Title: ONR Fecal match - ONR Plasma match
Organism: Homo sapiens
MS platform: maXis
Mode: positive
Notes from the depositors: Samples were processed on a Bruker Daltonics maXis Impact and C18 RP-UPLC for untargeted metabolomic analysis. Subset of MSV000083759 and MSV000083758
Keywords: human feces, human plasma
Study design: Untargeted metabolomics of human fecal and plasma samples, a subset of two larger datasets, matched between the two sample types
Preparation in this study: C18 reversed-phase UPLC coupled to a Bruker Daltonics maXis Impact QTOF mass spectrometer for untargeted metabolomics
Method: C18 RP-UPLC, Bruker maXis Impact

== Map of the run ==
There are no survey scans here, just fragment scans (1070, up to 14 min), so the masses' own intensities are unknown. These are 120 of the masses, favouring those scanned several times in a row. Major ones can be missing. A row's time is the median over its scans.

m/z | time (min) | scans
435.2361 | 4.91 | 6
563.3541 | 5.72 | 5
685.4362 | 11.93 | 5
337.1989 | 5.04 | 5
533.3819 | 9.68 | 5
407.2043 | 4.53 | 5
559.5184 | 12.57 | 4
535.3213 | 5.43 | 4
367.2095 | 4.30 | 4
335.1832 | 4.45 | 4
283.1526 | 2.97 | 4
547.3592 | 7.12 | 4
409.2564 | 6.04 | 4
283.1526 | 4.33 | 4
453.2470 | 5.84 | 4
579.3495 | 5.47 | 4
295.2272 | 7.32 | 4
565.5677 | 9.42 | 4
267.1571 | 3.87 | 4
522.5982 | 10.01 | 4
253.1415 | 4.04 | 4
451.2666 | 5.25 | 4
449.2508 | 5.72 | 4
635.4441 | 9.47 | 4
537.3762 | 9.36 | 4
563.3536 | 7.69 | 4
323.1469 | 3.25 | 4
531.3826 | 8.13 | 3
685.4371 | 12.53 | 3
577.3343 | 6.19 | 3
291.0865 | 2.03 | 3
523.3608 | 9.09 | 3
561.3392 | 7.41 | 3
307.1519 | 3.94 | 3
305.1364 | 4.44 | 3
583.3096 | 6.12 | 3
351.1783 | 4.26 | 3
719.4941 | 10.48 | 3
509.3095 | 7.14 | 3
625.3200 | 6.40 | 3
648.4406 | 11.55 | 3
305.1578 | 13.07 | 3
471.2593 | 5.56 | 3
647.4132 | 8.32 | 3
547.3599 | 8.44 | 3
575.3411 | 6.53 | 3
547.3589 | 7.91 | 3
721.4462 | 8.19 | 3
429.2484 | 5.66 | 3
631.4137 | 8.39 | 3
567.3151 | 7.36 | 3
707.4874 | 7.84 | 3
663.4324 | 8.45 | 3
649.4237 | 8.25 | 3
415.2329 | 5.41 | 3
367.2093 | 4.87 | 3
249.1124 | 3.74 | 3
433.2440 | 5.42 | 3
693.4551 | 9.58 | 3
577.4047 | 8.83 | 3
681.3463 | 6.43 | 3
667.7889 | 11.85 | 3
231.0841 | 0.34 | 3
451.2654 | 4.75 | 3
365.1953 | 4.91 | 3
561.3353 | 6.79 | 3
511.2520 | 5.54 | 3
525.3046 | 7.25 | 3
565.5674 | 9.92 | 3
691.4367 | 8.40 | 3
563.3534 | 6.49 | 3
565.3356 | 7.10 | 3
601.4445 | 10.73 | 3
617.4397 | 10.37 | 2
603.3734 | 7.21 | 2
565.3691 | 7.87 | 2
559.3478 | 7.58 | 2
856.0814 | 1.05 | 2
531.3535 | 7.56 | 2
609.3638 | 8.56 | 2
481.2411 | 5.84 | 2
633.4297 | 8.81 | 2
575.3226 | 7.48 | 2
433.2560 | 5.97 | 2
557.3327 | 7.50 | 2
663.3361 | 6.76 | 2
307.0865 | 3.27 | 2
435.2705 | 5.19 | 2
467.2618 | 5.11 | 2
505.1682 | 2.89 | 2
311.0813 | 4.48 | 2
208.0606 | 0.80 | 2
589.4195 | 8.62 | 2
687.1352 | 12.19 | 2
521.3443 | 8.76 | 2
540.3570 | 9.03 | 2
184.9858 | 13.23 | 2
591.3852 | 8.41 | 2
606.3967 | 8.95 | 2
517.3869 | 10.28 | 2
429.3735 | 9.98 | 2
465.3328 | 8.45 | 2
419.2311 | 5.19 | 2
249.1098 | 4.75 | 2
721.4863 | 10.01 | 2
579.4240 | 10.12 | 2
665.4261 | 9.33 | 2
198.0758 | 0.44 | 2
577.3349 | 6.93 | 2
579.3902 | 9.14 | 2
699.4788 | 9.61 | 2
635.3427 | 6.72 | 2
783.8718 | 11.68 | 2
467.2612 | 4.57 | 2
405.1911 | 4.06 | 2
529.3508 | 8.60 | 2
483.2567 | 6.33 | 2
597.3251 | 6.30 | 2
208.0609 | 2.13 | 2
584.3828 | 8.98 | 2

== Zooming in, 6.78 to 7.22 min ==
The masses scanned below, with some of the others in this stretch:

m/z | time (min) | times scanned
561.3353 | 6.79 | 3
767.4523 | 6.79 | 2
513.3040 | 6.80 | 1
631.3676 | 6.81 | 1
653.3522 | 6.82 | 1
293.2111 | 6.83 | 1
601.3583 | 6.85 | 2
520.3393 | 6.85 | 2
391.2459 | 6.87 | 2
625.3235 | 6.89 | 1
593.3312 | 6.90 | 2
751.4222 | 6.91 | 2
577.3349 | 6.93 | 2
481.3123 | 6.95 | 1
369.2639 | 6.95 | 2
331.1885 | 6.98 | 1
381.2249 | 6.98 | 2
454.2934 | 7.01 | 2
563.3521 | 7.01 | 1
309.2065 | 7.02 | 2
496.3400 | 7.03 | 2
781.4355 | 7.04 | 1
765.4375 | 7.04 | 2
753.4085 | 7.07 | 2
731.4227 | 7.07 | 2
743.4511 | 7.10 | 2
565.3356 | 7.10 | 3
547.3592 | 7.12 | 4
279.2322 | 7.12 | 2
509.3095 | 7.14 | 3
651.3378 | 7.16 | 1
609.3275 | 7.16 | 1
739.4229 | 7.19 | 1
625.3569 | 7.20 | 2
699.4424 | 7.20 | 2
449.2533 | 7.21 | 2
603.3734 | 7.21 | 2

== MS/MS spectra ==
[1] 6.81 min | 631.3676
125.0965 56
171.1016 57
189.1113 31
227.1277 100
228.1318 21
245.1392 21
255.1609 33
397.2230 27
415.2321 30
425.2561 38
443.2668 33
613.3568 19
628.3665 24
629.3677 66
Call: C32H55O12+; most likely C32H54O12 as [M+H]+. No structure assigned. Class: Glycerolipids.
Possible structures for C32H54O12 [M+H]+ (probability): CCOC(=O)CCCCCCCC(=O)OCC(COC(=O)CCCCCCCC(=O)O)OC(=O)CCCCCCCC(=O)O (in silico), p=0.07; CCOC(=O)CCCCCCCC(=O)OC(COC(=O)CCCCCCCC(=O)O)COC(=O)CCCCCCCC(=O)O (in silico), p=0.03; none of these, p=0.90
Annotated peaks: 415.2321 C21H35O8+; 397.2230 C21H33O7+; 245.1392 C12H21O5+; 227.1277 C12H19O4+; 171.1016 C9H15O3+

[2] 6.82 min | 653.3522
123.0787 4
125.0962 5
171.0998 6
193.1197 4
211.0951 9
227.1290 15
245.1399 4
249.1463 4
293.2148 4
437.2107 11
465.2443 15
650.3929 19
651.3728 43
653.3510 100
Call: Composition C32H54NaO12+; not identified further. Another ion of the same compound would help confirm this.

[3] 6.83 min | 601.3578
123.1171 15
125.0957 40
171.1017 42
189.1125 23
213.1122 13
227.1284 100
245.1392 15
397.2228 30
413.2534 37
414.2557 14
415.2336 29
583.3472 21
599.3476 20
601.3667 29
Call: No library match. No formula scored well. Losses from the precursor: H2O to 583.3472. By mass alone: 171.1017 C9H15O3+, 123.1171 C9H15+.

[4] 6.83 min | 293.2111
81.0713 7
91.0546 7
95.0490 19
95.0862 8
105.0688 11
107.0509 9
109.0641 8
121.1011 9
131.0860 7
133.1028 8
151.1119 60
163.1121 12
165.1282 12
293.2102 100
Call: Composition C18H29O3+; not identified further.
Annotated peaks: 293.2102 C18H29O3+ (precursor); 165.1282 C11H17O+; 163.1121 C11H15O+; 151.1119 C10H15O+; 131.0860 C10H11+; 121.1011 C9H13+; 109.0641 C7H9O+; 95.0862 C7H11+; 95.0490 C6H7O+; 91.0546 C7H7+

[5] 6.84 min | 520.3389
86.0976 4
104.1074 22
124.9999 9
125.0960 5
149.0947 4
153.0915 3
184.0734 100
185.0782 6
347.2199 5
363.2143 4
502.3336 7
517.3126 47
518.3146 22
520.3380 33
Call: [M+H]+ of LPC 18:2, C26H50NO7P (rule-based lipid annotation). Double-bond position and branching are not determined.
Annotated peaks: 520.3380 C26H51NO7P+ (precursor); 184.0734 C5H15NO4P+; 124.9999 C2H6O4P+; 104.1074 C5H14NO+

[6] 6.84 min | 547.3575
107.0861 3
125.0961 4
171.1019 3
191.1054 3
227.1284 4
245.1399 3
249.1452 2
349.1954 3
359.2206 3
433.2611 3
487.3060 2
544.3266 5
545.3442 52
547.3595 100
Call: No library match. No formula scored well. By mass alone: 171.1019 C9H15O3+, 107.0861 C8H11+.

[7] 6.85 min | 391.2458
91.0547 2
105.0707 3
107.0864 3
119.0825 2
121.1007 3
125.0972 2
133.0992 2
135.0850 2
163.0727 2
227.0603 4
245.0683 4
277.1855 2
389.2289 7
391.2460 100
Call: Ion formula probably C21H36NaO5+.

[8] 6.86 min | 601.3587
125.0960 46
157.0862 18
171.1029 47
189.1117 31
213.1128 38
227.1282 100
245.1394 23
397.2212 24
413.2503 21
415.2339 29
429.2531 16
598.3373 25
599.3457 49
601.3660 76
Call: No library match. No formula scored well. By mass alone: 157.0862 C8H13O3+.

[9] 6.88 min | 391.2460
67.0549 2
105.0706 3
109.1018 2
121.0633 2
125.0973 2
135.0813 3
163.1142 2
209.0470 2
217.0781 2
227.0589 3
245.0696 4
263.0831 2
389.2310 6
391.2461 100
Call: Ion formula probably C21H36NaO5+.

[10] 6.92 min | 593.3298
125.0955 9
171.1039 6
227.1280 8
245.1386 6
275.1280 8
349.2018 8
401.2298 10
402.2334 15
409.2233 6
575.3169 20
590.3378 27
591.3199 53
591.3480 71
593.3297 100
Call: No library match. No formula scored well.

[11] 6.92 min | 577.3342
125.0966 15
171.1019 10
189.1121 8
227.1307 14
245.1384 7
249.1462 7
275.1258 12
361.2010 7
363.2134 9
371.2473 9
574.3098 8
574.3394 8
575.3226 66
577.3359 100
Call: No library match. No formula scored well. By mass alone: 171.1019 C9H15O3+.

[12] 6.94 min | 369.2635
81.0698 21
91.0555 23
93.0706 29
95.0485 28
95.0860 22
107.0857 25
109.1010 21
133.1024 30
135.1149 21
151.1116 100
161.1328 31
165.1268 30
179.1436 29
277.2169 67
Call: Probably MG 18:3;O, C21H36O5, as [M+H]+.
Annotated peaks: 277.2169 C18H29O2+ loss of C3H8O3; 179.1436 C12H19O+; 165.1268 C11H17O+; 161.1328 C12H17+; 151.1116 C10H15O+; 133.1024 C10H13+; 109.1010 C8H13+; 107.0857 C8H11+; 95.0860 C7H11+; 95.0485 C6H7O+; 93.0706 C7H9+; 81.0698 C6H9+

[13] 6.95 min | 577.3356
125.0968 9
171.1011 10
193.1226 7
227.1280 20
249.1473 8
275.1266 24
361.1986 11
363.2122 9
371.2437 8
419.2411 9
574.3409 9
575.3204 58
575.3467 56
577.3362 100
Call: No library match. No formula scored well.

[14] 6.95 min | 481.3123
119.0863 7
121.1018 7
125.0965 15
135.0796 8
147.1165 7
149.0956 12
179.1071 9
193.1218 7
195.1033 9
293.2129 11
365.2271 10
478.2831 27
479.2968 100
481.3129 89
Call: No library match. No formula scored well. By mass alone: 121.1018 C9H13+.

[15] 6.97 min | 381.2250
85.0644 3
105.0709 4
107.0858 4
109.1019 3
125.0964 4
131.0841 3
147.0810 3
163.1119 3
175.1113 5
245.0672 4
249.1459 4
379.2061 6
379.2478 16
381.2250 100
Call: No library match. No formula scored well. By mass alone: 163.1119 C11H15O+, 107.0858 C8H11+.

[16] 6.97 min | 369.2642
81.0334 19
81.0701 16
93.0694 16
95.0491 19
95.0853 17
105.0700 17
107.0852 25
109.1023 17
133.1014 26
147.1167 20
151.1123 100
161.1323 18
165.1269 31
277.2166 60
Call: Probably MG 18:3;O, C21H36O5, as [M+H]+.
Annotated peaks: 277.2166 C18H29O2+ loss of C3H8O3; 165.1269 C11H17O+; 161.1323 C12H17+; 151.1123 C10H15O+; 147.1167 C11H15+; 133.1014 C10H13+; 109.1023 C8H13+; 107.0852 C8H11+; 105.0700 C8H9+; 95.0853 C7H11+; 95.0491 C6H7O+; 93.0694 C7H9+; 81.0701 C6H9+; 81.0334 C5H5O+

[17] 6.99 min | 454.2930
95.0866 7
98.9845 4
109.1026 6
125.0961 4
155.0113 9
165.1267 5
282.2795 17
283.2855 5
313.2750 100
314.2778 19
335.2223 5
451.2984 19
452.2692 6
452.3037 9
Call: Lipid: LPE 16:0 (C21H44NO7P, [M+H]+).
Annotated peaks: 335.2223 C20H31O4+; 313.2750 C19H37O3+; 282.2795 C18H36NO+; 165.1267 C11H17O+; 155.0113 C3H8O5P+; 98.9845 H4O4P+; 95.0866 C7H11+

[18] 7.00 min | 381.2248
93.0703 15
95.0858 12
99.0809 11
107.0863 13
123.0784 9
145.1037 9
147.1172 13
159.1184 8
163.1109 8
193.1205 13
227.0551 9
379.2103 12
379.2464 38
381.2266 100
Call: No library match. No formula scored well. By mass alone: 147.1172 C11H15+, 99.0809 C6H11O+, 95.0858 C7H11+, 93.0703 C7H9+.

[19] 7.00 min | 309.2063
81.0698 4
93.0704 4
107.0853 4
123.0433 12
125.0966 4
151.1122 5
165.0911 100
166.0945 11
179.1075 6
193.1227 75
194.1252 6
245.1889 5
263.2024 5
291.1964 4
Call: Composition C18H29O4+; not identified further.
Annotated peaks: 291.1964 C18H27O3+ loss of H2O; 193.1227 C12H17O2+; 179.1075 C11H15O2+; 165.0911 C10H13O2+; 151.1122 C10H15O+; 123.0433 C7H7O2+; 107.0853 C8H11+

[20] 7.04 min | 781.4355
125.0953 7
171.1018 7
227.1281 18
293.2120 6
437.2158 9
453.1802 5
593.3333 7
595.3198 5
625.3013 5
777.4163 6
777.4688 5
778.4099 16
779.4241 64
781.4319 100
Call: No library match. No formula scored well. By mass alone: 171.1018 C9H15O3+.

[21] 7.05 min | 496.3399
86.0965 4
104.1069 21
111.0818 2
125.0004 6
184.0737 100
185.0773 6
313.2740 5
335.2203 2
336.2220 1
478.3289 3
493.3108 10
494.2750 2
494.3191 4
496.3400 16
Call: lysophosphatidylcholine; LPC 16:0; C24H50NO7P; [M+H]+. The spectrum gives chain length, not branching or attachment site.
Annotated peaks: 496.3400 C24H51NO7P+ (precursor); 313.2740 C19H37O3+; 184.0737 C5H15NO4P+; 125.0004 C2H6O4P+; 104.1069 C5H14NO+

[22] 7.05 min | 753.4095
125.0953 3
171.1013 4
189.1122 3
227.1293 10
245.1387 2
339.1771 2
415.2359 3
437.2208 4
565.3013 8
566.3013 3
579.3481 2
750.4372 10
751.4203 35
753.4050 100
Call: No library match. No formula scored well. By mass alone: 171.1013 C9H15O3+.

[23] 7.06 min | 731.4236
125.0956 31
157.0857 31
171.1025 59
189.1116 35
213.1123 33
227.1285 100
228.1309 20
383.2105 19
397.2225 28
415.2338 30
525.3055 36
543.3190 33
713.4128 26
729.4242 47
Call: Ion formula probably C37H63O14+.
Annotated peaks: 713.4128 C37H61O13+ loss of H2O; 543.3190 C28H47O10+; 525.3055 C28H45O9+; 415.2338 C21H35O8+; 397.2225 C21H33O7+; 227.1285 C12H19O4+; 213.1123 C11H17O4+; 189.1116 C9H17O4+; 171.1025 C9H15O3+; 157.0857 C8H13O3+

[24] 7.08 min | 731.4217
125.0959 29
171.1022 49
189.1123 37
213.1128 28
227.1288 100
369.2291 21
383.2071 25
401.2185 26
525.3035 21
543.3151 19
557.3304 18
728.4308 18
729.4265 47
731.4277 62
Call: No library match. No formula scored well. By mass alone: 171.1022 C9H15O3+.

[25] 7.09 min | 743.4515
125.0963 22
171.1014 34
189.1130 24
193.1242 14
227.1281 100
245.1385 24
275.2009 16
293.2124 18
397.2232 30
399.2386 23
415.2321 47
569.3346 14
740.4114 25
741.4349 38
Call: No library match. No formula scored well. By mass alone: 171.1014 C9H15O3+.

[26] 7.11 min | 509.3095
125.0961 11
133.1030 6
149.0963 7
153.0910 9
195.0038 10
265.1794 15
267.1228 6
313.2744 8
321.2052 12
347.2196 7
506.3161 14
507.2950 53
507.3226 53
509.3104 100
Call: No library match. No formula scored well. By mass alone: 149.0963 C10H13O+.

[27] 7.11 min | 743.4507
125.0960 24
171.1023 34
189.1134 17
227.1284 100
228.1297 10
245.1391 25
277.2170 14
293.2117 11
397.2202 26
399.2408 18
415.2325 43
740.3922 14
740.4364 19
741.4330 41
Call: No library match. No formula scored well. By mass alone: 171.1023 C9H15O3+.

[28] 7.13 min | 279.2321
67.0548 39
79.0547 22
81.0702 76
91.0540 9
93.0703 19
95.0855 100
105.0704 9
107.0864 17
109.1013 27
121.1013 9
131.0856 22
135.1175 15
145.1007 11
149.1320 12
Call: Composition C18H31O2+; not identified further. Class: Fatty Acyls.
Annotated peaks: 149.1320 C11H17+; 145.1007 C11H13+; 135.1175 C10H15+; 131.0856 C10H11+; 121.1013 C9H13+; 109.1013 C8H13+; 107.0864 C8H11+; 105.0704 C8H9+; 95.0855 C7H11+; 93.0703 C7H9+; 91.0540 C7H7+; 81.0702 C6H9+; 79.0547 C6H7+; 67.0548 C5H7+

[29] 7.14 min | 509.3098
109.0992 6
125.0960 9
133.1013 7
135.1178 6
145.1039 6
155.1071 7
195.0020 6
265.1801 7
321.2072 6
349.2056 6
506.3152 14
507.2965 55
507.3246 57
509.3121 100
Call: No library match. No formula scored well. By mass alone: 155.1071 C9H15O2+, 133.1013 C10H13+.

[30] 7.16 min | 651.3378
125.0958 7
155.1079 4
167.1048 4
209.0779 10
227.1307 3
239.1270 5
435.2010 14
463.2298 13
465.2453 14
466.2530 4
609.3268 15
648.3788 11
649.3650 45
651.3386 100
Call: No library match. No formula scored well. Losses from the precursor: C2H2O to 609.3268.

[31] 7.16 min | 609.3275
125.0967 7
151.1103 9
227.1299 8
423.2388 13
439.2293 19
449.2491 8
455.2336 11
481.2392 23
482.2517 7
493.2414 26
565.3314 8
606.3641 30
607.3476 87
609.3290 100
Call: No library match. No formula scored well.

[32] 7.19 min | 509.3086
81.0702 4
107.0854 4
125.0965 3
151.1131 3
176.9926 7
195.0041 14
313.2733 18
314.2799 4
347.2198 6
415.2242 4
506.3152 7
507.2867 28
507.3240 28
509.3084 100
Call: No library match. No formula scored well. By mass alone: 107.0854 C8H11+, 81.0702 C6H9+.

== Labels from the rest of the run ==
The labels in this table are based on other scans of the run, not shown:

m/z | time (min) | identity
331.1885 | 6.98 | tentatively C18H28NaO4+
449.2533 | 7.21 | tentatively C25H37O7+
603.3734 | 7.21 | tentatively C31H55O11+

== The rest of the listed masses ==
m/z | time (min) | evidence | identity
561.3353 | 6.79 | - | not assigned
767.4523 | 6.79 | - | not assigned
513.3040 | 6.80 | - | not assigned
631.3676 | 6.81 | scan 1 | probably C32H54O12 [M+H]+
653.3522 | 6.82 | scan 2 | probably C32H54NaO12+
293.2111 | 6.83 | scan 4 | C18H29O3+
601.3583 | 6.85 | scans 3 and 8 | not assigned
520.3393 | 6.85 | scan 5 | LPC 18:2, C26H50NO7P [M+H]+
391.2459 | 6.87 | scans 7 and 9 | tentatively C21H36NaO5+
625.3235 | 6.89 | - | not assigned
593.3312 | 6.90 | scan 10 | not assigned
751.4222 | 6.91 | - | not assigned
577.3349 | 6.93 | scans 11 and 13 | not assigned
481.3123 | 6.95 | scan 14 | not assigned
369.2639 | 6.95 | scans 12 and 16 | likely MG 18:3;O, C21H36O5 [M+H]+
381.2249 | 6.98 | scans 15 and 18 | not assigned
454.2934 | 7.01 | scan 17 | LPE 16:0, C21H44NO7P [M+H]+
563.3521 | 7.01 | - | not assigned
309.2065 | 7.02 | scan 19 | C18H29O4+
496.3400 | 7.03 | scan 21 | LPC 16:0, C24H50NO7P [M+H]+
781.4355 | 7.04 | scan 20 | not assigned
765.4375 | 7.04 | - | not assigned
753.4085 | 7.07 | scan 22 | not assigned
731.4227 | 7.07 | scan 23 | tentatively C37H63O14+
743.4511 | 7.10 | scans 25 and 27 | not assigned
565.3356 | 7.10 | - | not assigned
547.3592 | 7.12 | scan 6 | not assigned
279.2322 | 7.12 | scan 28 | C18H31O2+
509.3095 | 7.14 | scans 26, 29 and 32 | not assigned
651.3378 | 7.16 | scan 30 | not assigned
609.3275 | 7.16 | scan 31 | not assigned
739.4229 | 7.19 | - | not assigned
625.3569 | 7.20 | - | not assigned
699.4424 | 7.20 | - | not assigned